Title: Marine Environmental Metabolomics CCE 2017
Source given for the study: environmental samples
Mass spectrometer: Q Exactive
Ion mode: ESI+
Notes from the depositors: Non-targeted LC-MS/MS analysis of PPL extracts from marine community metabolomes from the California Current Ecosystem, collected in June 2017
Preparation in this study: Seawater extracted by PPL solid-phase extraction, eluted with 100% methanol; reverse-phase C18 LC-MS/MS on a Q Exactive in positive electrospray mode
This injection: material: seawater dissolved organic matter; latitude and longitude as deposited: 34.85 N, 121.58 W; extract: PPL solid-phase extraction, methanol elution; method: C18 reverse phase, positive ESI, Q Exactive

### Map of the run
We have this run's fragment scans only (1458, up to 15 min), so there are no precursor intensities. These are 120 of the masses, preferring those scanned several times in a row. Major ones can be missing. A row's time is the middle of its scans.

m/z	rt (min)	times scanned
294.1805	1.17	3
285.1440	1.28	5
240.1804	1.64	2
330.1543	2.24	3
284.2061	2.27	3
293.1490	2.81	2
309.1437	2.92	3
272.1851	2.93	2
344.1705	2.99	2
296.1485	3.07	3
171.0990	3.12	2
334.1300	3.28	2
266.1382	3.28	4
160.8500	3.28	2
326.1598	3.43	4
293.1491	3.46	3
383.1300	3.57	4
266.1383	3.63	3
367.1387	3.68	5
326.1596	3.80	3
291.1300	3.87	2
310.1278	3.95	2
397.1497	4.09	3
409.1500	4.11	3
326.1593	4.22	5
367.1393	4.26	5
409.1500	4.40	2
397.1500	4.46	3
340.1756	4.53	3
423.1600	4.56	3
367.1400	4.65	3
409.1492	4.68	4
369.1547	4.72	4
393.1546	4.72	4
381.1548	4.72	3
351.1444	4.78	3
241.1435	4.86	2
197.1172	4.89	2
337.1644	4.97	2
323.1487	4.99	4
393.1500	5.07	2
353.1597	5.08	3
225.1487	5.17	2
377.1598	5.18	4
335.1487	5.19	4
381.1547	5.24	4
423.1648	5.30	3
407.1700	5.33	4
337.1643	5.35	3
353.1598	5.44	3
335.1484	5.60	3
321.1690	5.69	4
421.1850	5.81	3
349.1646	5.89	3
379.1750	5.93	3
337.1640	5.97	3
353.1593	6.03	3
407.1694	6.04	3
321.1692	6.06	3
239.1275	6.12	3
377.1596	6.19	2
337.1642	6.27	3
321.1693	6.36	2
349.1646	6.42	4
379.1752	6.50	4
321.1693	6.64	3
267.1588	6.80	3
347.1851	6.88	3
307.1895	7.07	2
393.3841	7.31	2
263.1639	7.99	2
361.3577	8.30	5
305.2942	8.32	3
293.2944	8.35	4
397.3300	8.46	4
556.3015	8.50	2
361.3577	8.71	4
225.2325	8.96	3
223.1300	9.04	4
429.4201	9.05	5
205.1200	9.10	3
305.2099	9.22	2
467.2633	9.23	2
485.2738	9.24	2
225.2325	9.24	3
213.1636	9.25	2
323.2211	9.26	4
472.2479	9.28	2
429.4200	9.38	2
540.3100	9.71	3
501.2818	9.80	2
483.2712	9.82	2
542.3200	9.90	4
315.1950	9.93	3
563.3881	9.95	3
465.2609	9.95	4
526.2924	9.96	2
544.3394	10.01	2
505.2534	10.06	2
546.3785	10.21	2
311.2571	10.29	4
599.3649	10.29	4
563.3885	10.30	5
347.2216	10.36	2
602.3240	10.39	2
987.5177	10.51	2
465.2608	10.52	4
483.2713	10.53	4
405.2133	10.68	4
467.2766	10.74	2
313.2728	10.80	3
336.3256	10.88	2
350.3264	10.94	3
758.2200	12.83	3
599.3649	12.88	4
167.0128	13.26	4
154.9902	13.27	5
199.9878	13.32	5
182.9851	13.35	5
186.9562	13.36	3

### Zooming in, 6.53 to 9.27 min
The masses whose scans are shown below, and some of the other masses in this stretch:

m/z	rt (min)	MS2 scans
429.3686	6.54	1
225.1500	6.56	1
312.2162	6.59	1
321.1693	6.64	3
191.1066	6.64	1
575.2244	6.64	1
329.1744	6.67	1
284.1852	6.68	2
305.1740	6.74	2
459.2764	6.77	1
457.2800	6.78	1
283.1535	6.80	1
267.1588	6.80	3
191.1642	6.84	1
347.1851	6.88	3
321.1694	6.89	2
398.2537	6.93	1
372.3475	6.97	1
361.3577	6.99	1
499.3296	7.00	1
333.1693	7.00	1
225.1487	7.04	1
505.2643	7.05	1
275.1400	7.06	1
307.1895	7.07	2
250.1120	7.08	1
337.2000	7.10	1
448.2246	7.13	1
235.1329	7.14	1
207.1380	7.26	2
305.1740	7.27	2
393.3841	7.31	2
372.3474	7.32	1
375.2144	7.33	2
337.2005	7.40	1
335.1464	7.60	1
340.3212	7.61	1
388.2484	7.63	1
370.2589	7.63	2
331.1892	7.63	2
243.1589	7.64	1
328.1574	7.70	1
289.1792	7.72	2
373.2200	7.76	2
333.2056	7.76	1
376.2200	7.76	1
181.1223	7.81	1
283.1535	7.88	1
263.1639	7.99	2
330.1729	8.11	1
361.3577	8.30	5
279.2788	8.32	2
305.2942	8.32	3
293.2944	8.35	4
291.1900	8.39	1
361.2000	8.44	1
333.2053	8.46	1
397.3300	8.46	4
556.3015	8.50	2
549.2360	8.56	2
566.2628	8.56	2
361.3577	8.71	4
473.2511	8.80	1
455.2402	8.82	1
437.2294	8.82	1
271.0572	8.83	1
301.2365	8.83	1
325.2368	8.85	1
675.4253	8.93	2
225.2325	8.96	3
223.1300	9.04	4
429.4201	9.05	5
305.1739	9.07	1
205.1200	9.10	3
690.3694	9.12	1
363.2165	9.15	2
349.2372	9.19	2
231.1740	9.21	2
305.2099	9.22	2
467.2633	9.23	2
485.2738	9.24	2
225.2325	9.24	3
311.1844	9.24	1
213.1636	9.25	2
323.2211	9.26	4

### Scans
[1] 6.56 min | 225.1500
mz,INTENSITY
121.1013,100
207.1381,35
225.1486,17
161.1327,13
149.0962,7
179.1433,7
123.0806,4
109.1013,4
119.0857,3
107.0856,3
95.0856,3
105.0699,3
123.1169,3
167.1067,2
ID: Fragments with one fitting formula: 161.1327 C12H17+, 149.0962 C10H13O+.

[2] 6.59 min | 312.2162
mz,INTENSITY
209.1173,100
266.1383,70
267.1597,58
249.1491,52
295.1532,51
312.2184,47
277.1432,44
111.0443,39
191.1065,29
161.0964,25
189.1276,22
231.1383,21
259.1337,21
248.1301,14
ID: Tentative composition C17H30NO4+. This scan alone may not settle the call. Confidence 0.86.
Annotated peaks: 111.0443 C6H7O2+ | 161.0964 C11H13O+ | 209.1173 C12H17O3+ | 231.1383 C15H19O2+ | 249.1491 C15H21O3+ | 267.1597 C15H23O4+ | 312.2184 C17H30NO4+ (precursor)

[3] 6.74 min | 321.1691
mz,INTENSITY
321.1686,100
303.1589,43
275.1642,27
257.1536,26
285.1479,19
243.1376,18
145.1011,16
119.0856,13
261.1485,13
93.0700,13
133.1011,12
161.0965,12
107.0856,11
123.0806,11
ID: Losses from the precursor: H2O to 303.1589, 2 H2O to 285.1479, CH2O2 to 275.1642, CH2O2 + H2O to 257.1536. Fragments with one fitting formula: 123.0806 C8H11O+, 119.0856 C9H11+, 107.0856 C8H11+, 93.0700 C7H9+.

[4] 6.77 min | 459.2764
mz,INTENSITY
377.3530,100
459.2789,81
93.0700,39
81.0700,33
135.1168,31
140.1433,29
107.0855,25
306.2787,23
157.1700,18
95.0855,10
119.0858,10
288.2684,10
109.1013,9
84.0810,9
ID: Fragments with one fitting formula: 157.1700 C9H21N2+, 140.1433 C9H18N+, 135.1168 C10H15+, 119.0858 C9H11+, 109.1013 C8H13+, 107.0855 C8H11+, 95.0855 C7H11+, 93.0700 C7H9+, 84.0810 C5H10N+, 81.0700 C6H9+.

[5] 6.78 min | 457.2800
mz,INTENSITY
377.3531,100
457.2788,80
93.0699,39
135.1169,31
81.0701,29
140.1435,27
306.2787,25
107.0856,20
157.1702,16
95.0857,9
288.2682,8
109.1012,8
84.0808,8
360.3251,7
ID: Fragments with one fitting formula: 157.1702 C9H21N2+, 140.1435 C9H18N+, 135.1169 C10H15+, 109.1012 C8H13+, 107.0856 C8H11+, 95.0857 C7H11+, 93.0699 C7H9+, 84.0808 C5H10N+, 81.0701 C6H9+.

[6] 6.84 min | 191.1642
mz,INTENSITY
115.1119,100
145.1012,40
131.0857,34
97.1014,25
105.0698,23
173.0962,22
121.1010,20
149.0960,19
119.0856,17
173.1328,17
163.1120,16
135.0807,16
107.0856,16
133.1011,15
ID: Tentative composition C10H23O3+.

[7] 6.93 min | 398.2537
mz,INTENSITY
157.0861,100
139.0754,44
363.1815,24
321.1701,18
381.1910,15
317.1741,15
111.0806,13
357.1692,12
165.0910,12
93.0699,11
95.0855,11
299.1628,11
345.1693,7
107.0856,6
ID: Tentative composition C21H36NO6+. Confidence 0.65.
Annotated peaks: 93.0699 C7H9+ | 95.0855 C7H11+ | 107.0856 C8H11+ | 111.0806 C7H11O+ | 139.0754 C8H11O2+ | 157.0861 C8H13O3+ | 165.0910 C10H13O2+ | 317.1741 C19H25O4+ | 321.1701 C18H25O5+

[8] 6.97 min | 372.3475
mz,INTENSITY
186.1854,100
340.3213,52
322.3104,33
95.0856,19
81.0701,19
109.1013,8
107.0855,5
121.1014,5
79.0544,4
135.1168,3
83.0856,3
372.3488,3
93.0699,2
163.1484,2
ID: Tentatively the lipid Cer 22:0;O2 (C22H45NO3, [M+H]+). Confidence 0.55.
Annotated peaks: 81.0701 C6H9+ | 95.0856 C7H11+ | 107.0855 C8H11+ | 109.1013 C8H13+ | 186.1854 C11H24NO+ | 322.3104 C21H40NO+ | 340.3213 C21H42NO2+ | 372.3488 C22H46NO3+ (precursor)

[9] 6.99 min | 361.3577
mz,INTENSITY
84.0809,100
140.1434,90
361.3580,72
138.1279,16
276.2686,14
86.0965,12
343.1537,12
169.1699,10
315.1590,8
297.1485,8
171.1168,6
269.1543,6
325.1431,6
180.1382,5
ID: Likely formula C24H44N2 ([M+H]+, ion C24H45N2+). Confidence 0.78.
Annotated peaks: 84.0809 C5H10N+ | 86.0965 C5H12N+ | 138.1279 C9H16N+ | 140.1434 C9H18N+ | 169.1699 C10H21N2+ | 171.1168 C13H15+ | 276.2686 C19H34N+ | 361.3580 C24H45N2+ (precursor)

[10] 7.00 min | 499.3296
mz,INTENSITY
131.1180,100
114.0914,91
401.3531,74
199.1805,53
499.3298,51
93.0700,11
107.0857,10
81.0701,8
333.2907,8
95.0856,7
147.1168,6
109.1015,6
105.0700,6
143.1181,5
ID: Ranked ion formulas (unconfirmed): C26H48N2O5P+, score 0.29. Losses from the precursor: H3PO4 to 401.3531. Fragments with one fitting formula: 147.1168 C11H15+, 131.1180 C6H15N2O+, 114.0914 C6H12NO+, 109.1015 C8H13+, 107.0857 C8H11+, 105.0700 C8H9+, 95.0856 C7H11+, 93.0700 C7H9+, 81.0701 C6H9+.

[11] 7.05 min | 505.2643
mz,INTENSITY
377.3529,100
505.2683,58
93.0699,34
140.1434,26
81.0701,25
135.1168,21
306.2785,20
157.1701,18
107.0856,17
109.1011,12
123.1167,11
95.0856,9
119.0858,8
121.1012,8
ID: Fragments with one fitting formula: 157.1701 C9H21N2+, 140.1434 C9H18N+, 135.1168 C10H15+, 123.1167 C9H15+, 119.0858 C9H11+, 109.1011 C8H13+, 107.0856 C8H11+, 95.0856 C7H11+, 93.0699 C7H9+, 81.0701 C6H9+.

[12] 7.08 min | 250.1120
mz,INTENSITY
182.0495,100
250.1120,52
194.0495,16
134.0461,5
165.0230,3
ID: Tentatively N-(3-methylbut-2-enyl)-2-methylsulfanyl-7H-purin-6-amine, CSc1nc(NCC=C(C)C)c2[nH]cnc2n1 (C11H15N5S, [M+H]+). Confidence 0.61.
Candidates for C11H15N5S [M+H]+, with the chance of each: 0.61 N-(3-methylbut-2-enyl)-2-methylsulfanyl-7H-purin-6-amine, CSc1nc(NCC=C(C)C)c2[nH]cnc2n1 | 0.39 other
Annotated peaks: 134.0461 C5H4N5+ | 182.0495 C6H8N5S+ | 194.0495 C7H8N5S+ | 250.1120 C11H16N5S+ (precursor)

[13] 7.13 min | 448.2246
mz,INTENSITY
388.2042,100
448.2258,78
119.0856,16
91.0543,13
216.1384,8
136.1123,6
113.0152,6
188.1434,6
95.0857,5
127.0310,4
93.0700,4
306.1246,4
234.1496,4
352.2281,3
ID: Likely formula C25H34ClNO4 ([M+H]+, ion C25H35ClNO4+). Confidence 0.78.
Annotated peaks: 91.0543 C7H7+ | 95.0857 C7H11+ | 113.0152 C6H6Cl+ | 119.0856 C9H11+ | 127.0310 C7H8Cl+ | 136.1123 C9H14N+ | 188.1434 C13H18N+ | 216.1384 C14H18NO+ | 388.2042 C23H31ClNO2+ | 448.2258 C25H35ClNO4+ (precursor)

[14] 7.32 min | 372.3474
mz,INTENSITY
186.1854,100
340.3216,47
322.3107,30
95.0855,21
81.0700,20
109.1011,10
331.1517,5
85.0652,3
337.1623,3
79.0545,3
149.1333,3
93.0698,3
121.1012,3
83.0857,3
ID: Tentatively the lipid Cer 22:0;O2 (C22H45NO3, [M+H]+). Confidence 0.54.
Annotated peaks: 81.0700 C6H9+ | 95.0855 C7H11+ | 109.1011 C8H13+ | 186.1854 C11H24NO+ | 322.3107 C21H40NO+ | 340.3216 C21H42NO2+

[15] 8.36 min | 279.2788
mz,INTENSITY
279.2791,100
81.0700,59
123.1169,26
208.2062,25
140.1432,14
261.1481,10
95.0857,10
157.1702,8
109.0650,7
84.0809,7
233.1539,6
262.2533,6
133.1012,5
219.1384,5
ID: Ranked ion formulas (unconfirmed): C18H35N2+, score 0.88. Top candidate: [M+H]+ of C18H34N2. Under C18H35N2+: fragments: 262.2533 C18H32N+, 208.2062 C14H26N+, 157.1702 C9H21N2+, 140.1432 C9H18N+, 123.1169 C9H15+, 95.0857 C7H11+, 84.0809 C5H10N+, 81.0700 C6H9+.

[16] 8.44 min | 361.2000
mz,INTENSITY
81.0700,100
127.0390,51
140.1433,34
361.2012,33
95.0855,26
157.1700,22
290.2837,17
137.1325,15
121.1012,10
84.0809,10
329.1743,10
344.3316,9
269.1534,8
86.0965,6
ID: Ion formula C21H29O5+; adduct and structure open. This scan alone may not settle the call. Confidence 0.97.
Annotated peaks: 81.0700 C6H9+ | 95.0855 C7H11+ | 127.0390 C6H7O3+ | 137.1325 C10H17+ | 269.1534 C18H21O2+ | 329.1743 C20H25O4+ | 361.2012 C21H29O5+ (precursor)

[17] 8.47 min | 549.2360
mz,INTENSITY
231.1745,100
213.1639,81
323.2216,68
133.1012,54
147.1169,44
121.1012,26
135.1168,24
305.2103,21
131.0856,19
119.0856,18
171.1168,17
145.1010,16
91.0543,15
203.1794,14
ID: Tentatively the lipid SQMG 16:4 (C25H40O11S, [M+H]+). Confidence 0.68.
Annotated peaks: 91.0543 C7H7+ | 119.0856 C9H11+ | 131.0856 C10H11+ | 135.1168 C10H15+ | 147.1169 C11H15+ | 171.1168 C13H15+ | 203.1794 C15H23+ | 213.1639 C16H21+ | 231.1745 C16H23O+ | 305.2103 C19H29O3+ | 323.2216 C19H31O4+

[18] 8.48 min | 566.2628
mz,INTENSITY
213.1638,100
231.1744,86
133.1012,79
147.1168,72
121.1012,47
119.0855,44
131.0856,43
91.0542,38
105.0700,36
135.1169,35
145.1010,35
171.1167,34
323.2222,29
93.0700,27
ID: Comes out with scan 17, and the two masses fit one molecule, C25H40O11S, as [M+H]+ there and [M+NH4]+ here. Tentatively the lipid SQMG 16:4 (C25H40O11S, [M+NH4]+). Confidence 0.56.
Annotated peaks: 91.0542 C7H7+ | 93.0700 C7H9+ | 105.0700 C8H9+ | 119.0855 C9H11+ | 131.0856 C10H11+ | 135.1169 C10H15+ | 147.1168 C11H15+ | 171.1167 C13H15+ | 213.1638 C16H21+ | 231.1744 C16H23O+ | 323.2222 C19H31O4+

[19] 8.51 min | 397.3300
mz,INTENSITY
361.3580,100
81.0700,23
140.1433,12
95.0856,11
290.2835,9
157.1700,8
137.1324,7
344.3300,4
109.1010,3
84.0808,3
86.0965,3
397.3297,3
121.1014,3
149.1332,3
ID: Fragments with one fitting formula: 157.1700 C9H21N2+, 140.1433 C9H18N+, 137.1324 C10H17+, 95.0856 C7H11+, 81.0700 C6H9+.

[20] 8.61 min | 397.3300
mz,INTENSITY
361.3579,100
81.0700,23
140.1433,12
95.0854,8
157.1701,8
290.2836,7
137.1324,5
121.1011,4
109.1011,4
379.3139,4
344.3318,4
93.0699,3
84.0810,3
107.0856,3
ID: Fragments with one fitting formula: 157.1701 C9H21N2+, 140.1433 C9H18N+, 137.1324 C10H17+, 95.0854 C7H11+, 81.0700 C6H9+.

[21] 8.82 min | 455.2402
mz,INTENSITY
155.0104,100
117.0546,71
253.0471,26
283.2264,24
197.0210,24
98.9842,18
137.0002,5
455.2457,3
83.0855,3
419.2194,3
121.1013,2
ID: Likely the lipid LPG 14:1 (C20H39O9P, [M+H]+). Confidence 0.83.
Annotated peaks: 98.9842 H4O4P+ | 117.0546 C5H9O3+ | 137.0002 C3H6O4P+ | 155.0104 C3H8O5P+ | 197.0210 C5H10O6P+ | 253.0471 C8H14O7P+ | 283.2264 C17H31O3+ | 455.2457 C20H40O9P+ (precursor)

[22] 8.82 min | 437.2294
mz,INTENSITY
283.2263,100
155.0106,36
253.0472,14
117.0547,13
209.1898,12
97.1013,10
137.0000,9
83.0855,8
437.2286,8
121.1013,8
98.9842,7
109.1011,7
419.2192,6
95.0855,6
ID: Tentative composition C20H38O8P+. Confidence 0.55.
Annotated peaks: 83.0855 C6H11+ | 95.0855 C7H11+ | 97.1013 C7H13+ | 98.9842 H4O4P+ | 109.1011 C8H13+ | 117.0547 C5H9O3+ | 137.0000 C3H6O4P+ | 155.0106 C3H8O5P+ | 209.1898 C14H25O+ | 253.0472 C8H14O7P+ | 283.2263 C17H31O3+ | 419.2192 C20H36O7P+ | 437.2286 C20H38O8P+ (precursor)

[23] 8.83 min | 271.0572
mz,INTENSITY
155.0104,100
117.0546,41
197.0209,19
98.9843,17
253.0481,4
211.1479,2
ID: Ranked ion formulas (unconfirmed): C8H16O8P+, score 0.76; C13H12NaO5+, score 0.22. Under C8H16O8P+: assigned product ions: 253.0481 C8H14O7P+, 197.0209 C5H10O6P+, 155.0104 C3H8O5P+, 117.0546 C5H9O3+, 98.9843 H4O4P+.

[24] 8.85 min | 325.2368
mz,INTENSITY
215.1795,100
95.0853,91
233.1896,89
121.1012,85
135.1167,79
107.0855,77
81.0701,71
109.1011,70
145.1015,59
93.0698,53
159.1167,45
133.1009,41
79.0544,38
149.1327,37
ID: Likely the lipid MG 16:3 (C19H32O4, [M+H]+). Confidence 0.87.
Annotated peaks: 79.0544 C6H7+ | 81.0701 C6H9+ | 93.0698 C7H9+ | 95.0853 C7H11+ | 107.0855 C8H11+ | 109.1011 C8H13+ | 135.1167 C10H15+ | 149.1327 C11H17+ | 159.1167 C12H15+ | 215.1795 C16H23+ | 233.1896 C16H25O+

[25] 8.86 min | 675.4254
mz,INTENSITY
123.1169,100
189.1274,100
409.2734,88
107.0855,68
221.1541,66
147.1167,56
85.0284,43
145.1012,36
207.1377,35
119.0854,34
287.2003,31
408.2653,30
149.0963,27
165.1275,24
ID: Ranked ion formulas (unconfirmed): C42H59O7+, score 0.69. Top candidate: [M+H]+ of C42H58O7. Under C42H59O7+: assigned product ions: 409.2734 C27H37O3+, 287.2003 C19H27O2+, 221.1541 C14H21O2+, 207.1377 C13H19O2+, 189.1274 C13H17O+, 165.1275 C11H17O+, 149.0963 C10H13O+, 147.1167 C11H15+, 123.1169 C9H15+, 119.0854 C9H11+, 107.0855 C8H11+, 85.0284 C4H5O2+.

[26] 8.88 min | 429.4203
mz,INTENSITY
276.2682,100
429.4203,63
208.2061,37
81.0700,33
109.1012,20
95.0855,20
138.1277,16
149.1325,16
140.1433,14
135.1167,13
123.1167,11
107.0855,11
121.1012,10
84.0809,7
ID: Tentatively CC(C)=CCNCCCCN(CC=C(C)C)CC1C(C)=CCC2C(C)(C)CCCC12C or a related isomer (C29H52N2, [M+H]+). Confidence 0.51.
Candidates for C29H52N2 [M+H]+, with the chance of each: 0.19 CC(C)=CCNCCCCN(CC=C(C)C)CC1C(C)=CCC2C(C)(C)CCCC12C | 0.10 CC(C)=CCCC(C)=CCCC(C)=CCNCCCCNCC=C(C)CCC=C(C)C (in silico) | 0.71 other
Annotated peaks: 81.0700 C6H9+ | 84.0809 C5H10N+ | 95.0855 C7H11+ | 107.0855 C8H11+ | 109.1012 C8H13+ | 123.1167 C9H15+ | 135.1167 C10H15+ | 138.1277 C9H16N+ | 140.1433 C9H18N+ | 149.1325 C11H17+ | 208.2061 C14H26N+ | 276.2682 C19H34N+ | 429.4203 C29H53N2+ (precursor)

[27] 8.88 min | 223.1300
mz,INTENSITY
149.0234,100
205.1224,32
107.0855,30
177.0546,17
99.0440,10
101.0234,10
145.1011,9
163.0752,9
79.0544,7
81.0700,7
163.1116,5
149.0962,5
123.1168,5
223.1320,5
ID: Fragments with one fitting formula: 149.0962 C10H13O+, 123.1168 C9H15+, 101.0234 C4H5O3+, 99.0440 C5H7O2+, 81.0700 C6H9+.

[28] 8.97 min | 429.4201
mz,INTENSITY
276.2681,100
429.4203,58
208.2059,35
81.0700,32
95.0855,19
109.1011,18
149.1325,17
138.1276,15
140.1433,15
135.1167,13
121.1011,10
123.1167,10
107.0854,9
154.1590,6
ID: Tentatively CC(C)=CCNCCCCN(CC=C(C)C)CC1C(C)=CCC2C(C)(C)CCCC12C or a related isomer (C29H52N2, [M+H]+). Confidence 0.51.
Candidates for C29H52N2 [M+H]+, with the chance of each: 0.19 CC(C)=CCNCCCCN(CC=C(C)C)CC1C(C)=CCC2C(C)(C)CCCC12C | 0.10 CC(C)=CCCC(C)=CCCC(C)=CCNCCCCNCC=C(C)CCC=C(C)C (in silico) | 0.71 other
Annotated peaks: 81.0700 C6H9+ | 95.0855 C7H11+ | 107.0854 C8H11+ | 109.1011 C8H13+ | 123.1167 C9H15+ | 135.1167 C10H15+ | 138.1276 C9H16N+ | 140.1433 C9H18N+ | 149.1325 C11H17+ | 154.1590 C10H20N+ | 208.2059 C14H26N+ | 276.2681 C19H34N+ | 429.4203 C29H53N2+ (precursor)

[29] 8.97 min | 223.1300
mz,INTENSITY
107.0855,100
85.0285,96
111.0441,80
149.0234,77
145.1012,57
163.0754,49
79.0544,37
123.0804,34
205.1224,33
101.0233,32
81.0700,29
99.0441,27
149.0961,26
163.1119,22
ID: Tentative composition C11H20NaO3+. The call may need more than this one scan. Confidence 0.79.
Annotated peaks: 79.0544 C6H7+ | 81.0700 C6H9+ | 85.0285 C4H5O2+ | 99.0441 C5H7O2+ | 101.0233 C4H5O3+ | 107.0855 C8H11+ | 111.0441 C6H7O2+ | 123.0804 C8H11O+ | 149.0961 C10H13O+ | 163.1119 C11H15O+

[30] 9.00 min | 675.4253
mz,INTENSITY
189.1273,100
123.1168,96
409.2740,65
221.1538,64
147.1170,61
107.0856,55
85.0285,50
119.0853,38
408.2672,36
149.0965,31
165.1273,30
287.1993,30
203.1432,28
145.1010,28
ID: Ranked ion formulas (unconfirmed): C42H59O7+, score 0.70. Top candidate: [M+H]+ of C42H58O7. Under C42H59O7+: fragments: 409.2740 C27H37O3+, 221.1538 C14H21O2+, 203.1432 C14H19O+, 189.1273 C13H17O+, 165.1273 C11H17O+, 149.0965 C10H13O+, 147.1170 C11H15+, 123.1168 C9H15+, 119.0853 C9H11+, 107.0856 C8H11+, 85.0285 C4H5O2+.

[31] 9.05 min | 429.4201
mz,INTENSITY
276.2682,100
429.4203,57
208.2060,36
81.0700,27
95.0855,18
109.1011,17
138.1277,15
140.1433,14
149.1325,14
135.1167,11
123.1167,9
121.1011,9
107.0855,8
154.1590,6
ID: Tentatively CC(C)=CCNCCCCN(CC=C(C)C)CC1C(C)=CCC2C(C)(C)CCCC12C or a related isomer (C29H52N2, [M+H]+). Confidence 0.51.
Candidates for C29H52N2 [M+H]+, with the chance of each: 0.19 CC(C)=CCNCCCCN(CC=C(C)C)CC1C(C)=CCC2C(C)(C)CCCC12C | 0.10 CC(C)=CCCC(C)=CCCC(C)=CCNCCCCNCC=C(C)CCC=C(C)C (in silico) | 0.71 other
Annotated peaks: 81.0700 C6H9+ | 95.0855 C7H11+ | 107.0855 C8H11+ | 109.1011 C8H13+ | 123.1167 C9H15+ | 135.1167 C10H15+ | 138.1277 C9H16N+ | 140.1433 C9H18N+ | 149.1325 C11H17+ | 154.1590 C10H20N+ | 208.2060 C14H26N+ | 276.2682 C19H34N+ | 429.4203 C29H53N2+ (precursor)

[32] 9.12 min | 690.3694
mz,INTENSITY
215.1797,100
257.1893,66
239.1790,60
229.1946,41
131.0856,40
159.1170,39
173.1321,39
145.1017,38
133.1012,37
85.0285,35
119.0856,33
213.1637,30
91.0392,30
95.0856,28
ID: Tentative composition C33H56NO14+.
Annotated peaks: 85.0285 C4H5O2+ | 91.0392 C3H7O3+ | 95.0856 C7H11+ | 119.0856 C9H11+ | 131.0856 C10H11+ | 159.1170 C12H15+ | 173.1321 C13H17+ | 213.1637 C16H21+ | 215.1797 C16H23+ | 229.1946 C17H25+ | 239.1790 C18H23+ | 257.1893 C18H25O+

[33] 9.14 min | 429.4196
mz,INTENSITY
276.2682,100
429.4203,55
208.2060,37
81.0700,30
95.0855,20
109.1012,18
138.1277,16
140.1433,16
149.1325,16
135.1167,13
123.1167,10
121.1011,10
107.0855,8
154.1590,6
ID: Tentatively CC(C)=CCNCCCCN(CC=C(C)C)CC1C(C)=CCC2C(C)(C)CCCC12C or a related isomer (C29H52N2, [M+H]+). Confidence 0.51.
Candidates for C29H52N2 [M+H]+, with the chance of each: 0.19 CC(C)=CCNCCCCN(CC=C(C)C)CC1C(C)=CCC2C(C)(C)CCCC12C | 0.10 CC(C)=CCCC(C)=CCCC(C)=CCNCCCCNCC=C(C)CCC=C(C)C (in silico) | 0.71 other
Annotated peaks: 81.0700 C6H9+ | 95.0855 C7H11+ | 107.0855 C8H11+ | 109.1012 C8H13+ | 123.1167 C9H15+ | 135.1167 C10H15+ | 138.1277 C9H16N+ | 140.1433 C9H18N+ | 149.1325 C11H17+ | 154.1590 C10H20N+ | 208.2060 C14H26N+ | 276.2682 C19H34N+ | 429.4203 C29H53N2+ (precursor)

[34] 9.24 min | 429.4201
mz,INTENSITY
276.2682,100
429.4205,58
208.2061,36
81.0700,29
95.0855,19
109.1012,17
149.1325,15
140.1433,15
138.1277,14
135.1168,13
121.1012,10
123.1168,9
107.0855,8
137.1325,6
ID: Tentatively CC(C)=CCNCCCCN(CC=C(C)C)CC1C(C)=CCC2C(C)(C)CCCC12C or a related isomer (C29H52N2, [M+H]+). Confidence 0.51.
Candidates for C29H52N2 [M+H]+, with the chance of each: 0.19 CC(C)=CCNCCCCN(CC=C(C)C)CC1C(C)=CCC2C(C)(C)CCCC12C | 0.10 CC(C)=CCCC(C)=CCCC(C)=CCNCCCCNCC=C(C)CCC=C(C)C (in silico) | 0.71 other
Annotated peaks: 81.0700 C6H9+ | 95.0855 C7H11+ | 107.0855 C8H11+ | 109.1012 C8H13+ | 123.1168 C9H15+ | 135.1168 C10H15+ | 137.1325 C10H17+ | 138.1277 C9H16N+ | 140.1433 C9H18N+ | 149.1325 C11H17+ | 208.2061 C14H26N+ | 276.2682 C19H34N+ | 429.4205 C29H53N2+ (precursor)

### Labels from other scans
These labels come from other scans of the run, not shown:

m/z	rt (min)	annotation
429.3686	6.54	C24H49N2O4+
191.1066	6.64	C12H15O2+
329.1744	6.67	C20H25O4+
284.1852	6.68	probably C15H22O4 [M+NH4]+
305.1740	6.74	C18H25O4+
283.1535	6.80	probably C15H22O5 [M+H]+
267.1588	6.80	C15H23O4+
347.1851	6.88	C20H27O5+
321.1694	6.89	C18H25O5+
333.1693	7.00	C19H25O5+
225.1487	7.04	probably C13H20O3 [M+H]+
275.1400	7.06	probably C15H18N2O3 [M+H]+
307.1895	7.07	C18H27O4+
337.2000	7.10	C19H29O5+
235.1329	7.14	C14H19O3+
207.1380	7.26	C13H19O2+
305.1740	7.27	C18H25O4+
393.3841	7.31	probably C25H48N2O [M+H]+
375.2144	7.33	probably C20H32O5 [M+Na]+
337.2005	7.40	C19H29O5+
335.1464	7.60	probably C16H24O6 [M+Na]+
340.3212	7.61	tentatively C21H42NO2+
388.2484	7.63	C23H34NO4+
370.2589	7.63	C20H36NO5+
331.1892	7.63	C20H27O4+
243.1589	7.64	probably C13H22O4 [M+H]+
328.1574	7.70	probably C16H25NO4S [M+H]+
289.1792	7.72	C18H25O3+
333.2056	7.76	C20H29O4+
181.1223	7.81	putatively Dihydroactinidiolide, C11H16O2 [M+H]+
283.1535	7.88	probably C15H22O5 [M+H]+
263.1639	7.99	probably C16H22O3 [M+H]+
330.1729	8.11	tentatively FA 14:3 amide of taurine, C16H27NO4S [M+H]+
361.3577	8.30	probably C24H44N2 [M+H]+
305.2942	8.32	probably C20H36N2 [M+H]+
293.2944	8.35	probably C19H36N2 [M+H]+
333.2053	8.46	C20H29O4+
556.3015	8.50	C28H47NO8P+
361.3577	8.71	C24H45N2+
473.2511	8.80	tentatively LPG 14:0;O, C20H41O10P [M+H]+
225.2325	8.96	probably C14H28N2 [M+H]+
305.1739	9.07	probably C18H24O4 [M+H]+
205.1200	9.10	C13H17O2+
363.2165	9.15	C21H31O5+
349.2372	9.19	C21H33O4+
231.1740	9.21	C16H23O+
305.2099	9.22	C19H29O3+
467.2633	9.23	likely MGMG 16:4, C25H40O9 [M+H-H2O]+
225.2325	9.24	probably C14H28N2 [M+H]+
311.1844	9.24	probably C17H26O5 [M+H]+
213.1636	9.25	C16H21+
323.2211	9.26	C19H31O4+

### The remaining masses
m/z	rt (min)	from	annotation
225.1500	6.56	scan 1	unassigned
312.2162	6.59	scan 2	tentatively C17H30NO4+
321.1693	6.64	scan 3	unassigned
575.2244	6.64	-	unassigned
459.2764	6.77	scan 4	unassigned
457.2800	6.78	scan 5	unassigned
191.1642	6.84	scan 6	tentatively C10H23O3+
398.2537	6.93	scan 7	tentatively C21H36NO6+
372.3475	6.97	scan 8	tentatively Cer 22:0;O2, C22H45NO3 [M+H]+
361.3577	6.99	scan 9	probably C24H44N2 [M+H]+
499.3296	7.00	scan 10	unassigned
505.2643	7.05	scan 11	unassigned
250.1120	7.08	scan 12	tentatively N-(3-methylbut-2-enyl)-2-methylsulfanyl-7H-purin-6-amine, C11H15N5S [M+H]+
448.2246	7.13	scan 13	probably C25H34ClNO4 [M+H]+
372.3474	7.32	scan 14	tentatively Cer 22:0;O2, C22H45NO3 [M+H]+
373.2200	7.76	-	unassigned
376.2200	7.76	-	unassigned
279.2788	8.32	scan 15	unassigned
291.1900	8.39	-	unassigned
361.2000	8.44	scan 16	probably C21H29O5+
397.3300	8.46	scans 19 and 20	unassigned
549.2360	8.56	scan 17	tentatively SQMG 16:4, C25H40O11S [M+H]+
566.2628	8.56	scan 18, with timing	probably [M+NH4]+ of the molecule that gives 549.2360 (tentatively SQMG 16:4)
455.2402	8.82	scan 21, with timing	likely LPG 14:1, C20H39O9P [M+H]+, though it may just be [M+H-H2O]+ of the molecule that gives 473.2511 (tentatively LPG 14:0;O)
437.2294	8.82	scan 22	tentatively C20H38O8P+
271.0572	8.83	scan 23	unassigned
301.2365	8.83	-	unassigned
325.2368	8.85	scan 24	likely MG 16:3, C19H32O4 [M+H]+
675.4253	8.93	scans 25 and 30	unassigned
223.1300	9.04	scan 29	tentatively C11H20NaO3+
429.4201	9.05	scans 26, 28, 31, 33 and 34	tentatively CC(C)=CCNCCCCN(CC=C(C)C)CC1C(C)=CCC2C(C)(C)CCCC12C or an isomer, C29H52N2 [M+H]+
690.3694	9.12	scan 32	tentatively C33H56NO14+
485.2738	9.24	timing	probably [M+H]+ of the molecule that gives 467.2633 (likely MGMG 16:4)

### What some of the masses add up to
- At 8.56 min, 2 masses probably come from one molecule, tentatively SQMG 16:4 (C25H40O11S): 549.2360 [M+H]+ and 566.2628 [M+NH4]+.
- At 9.23 min, 2 masses probably come from one molecule, likely MGMG 16:4 (C25H40O9): 467.2633 [M+H-H2O]+ and 485.2738 [M+H]+.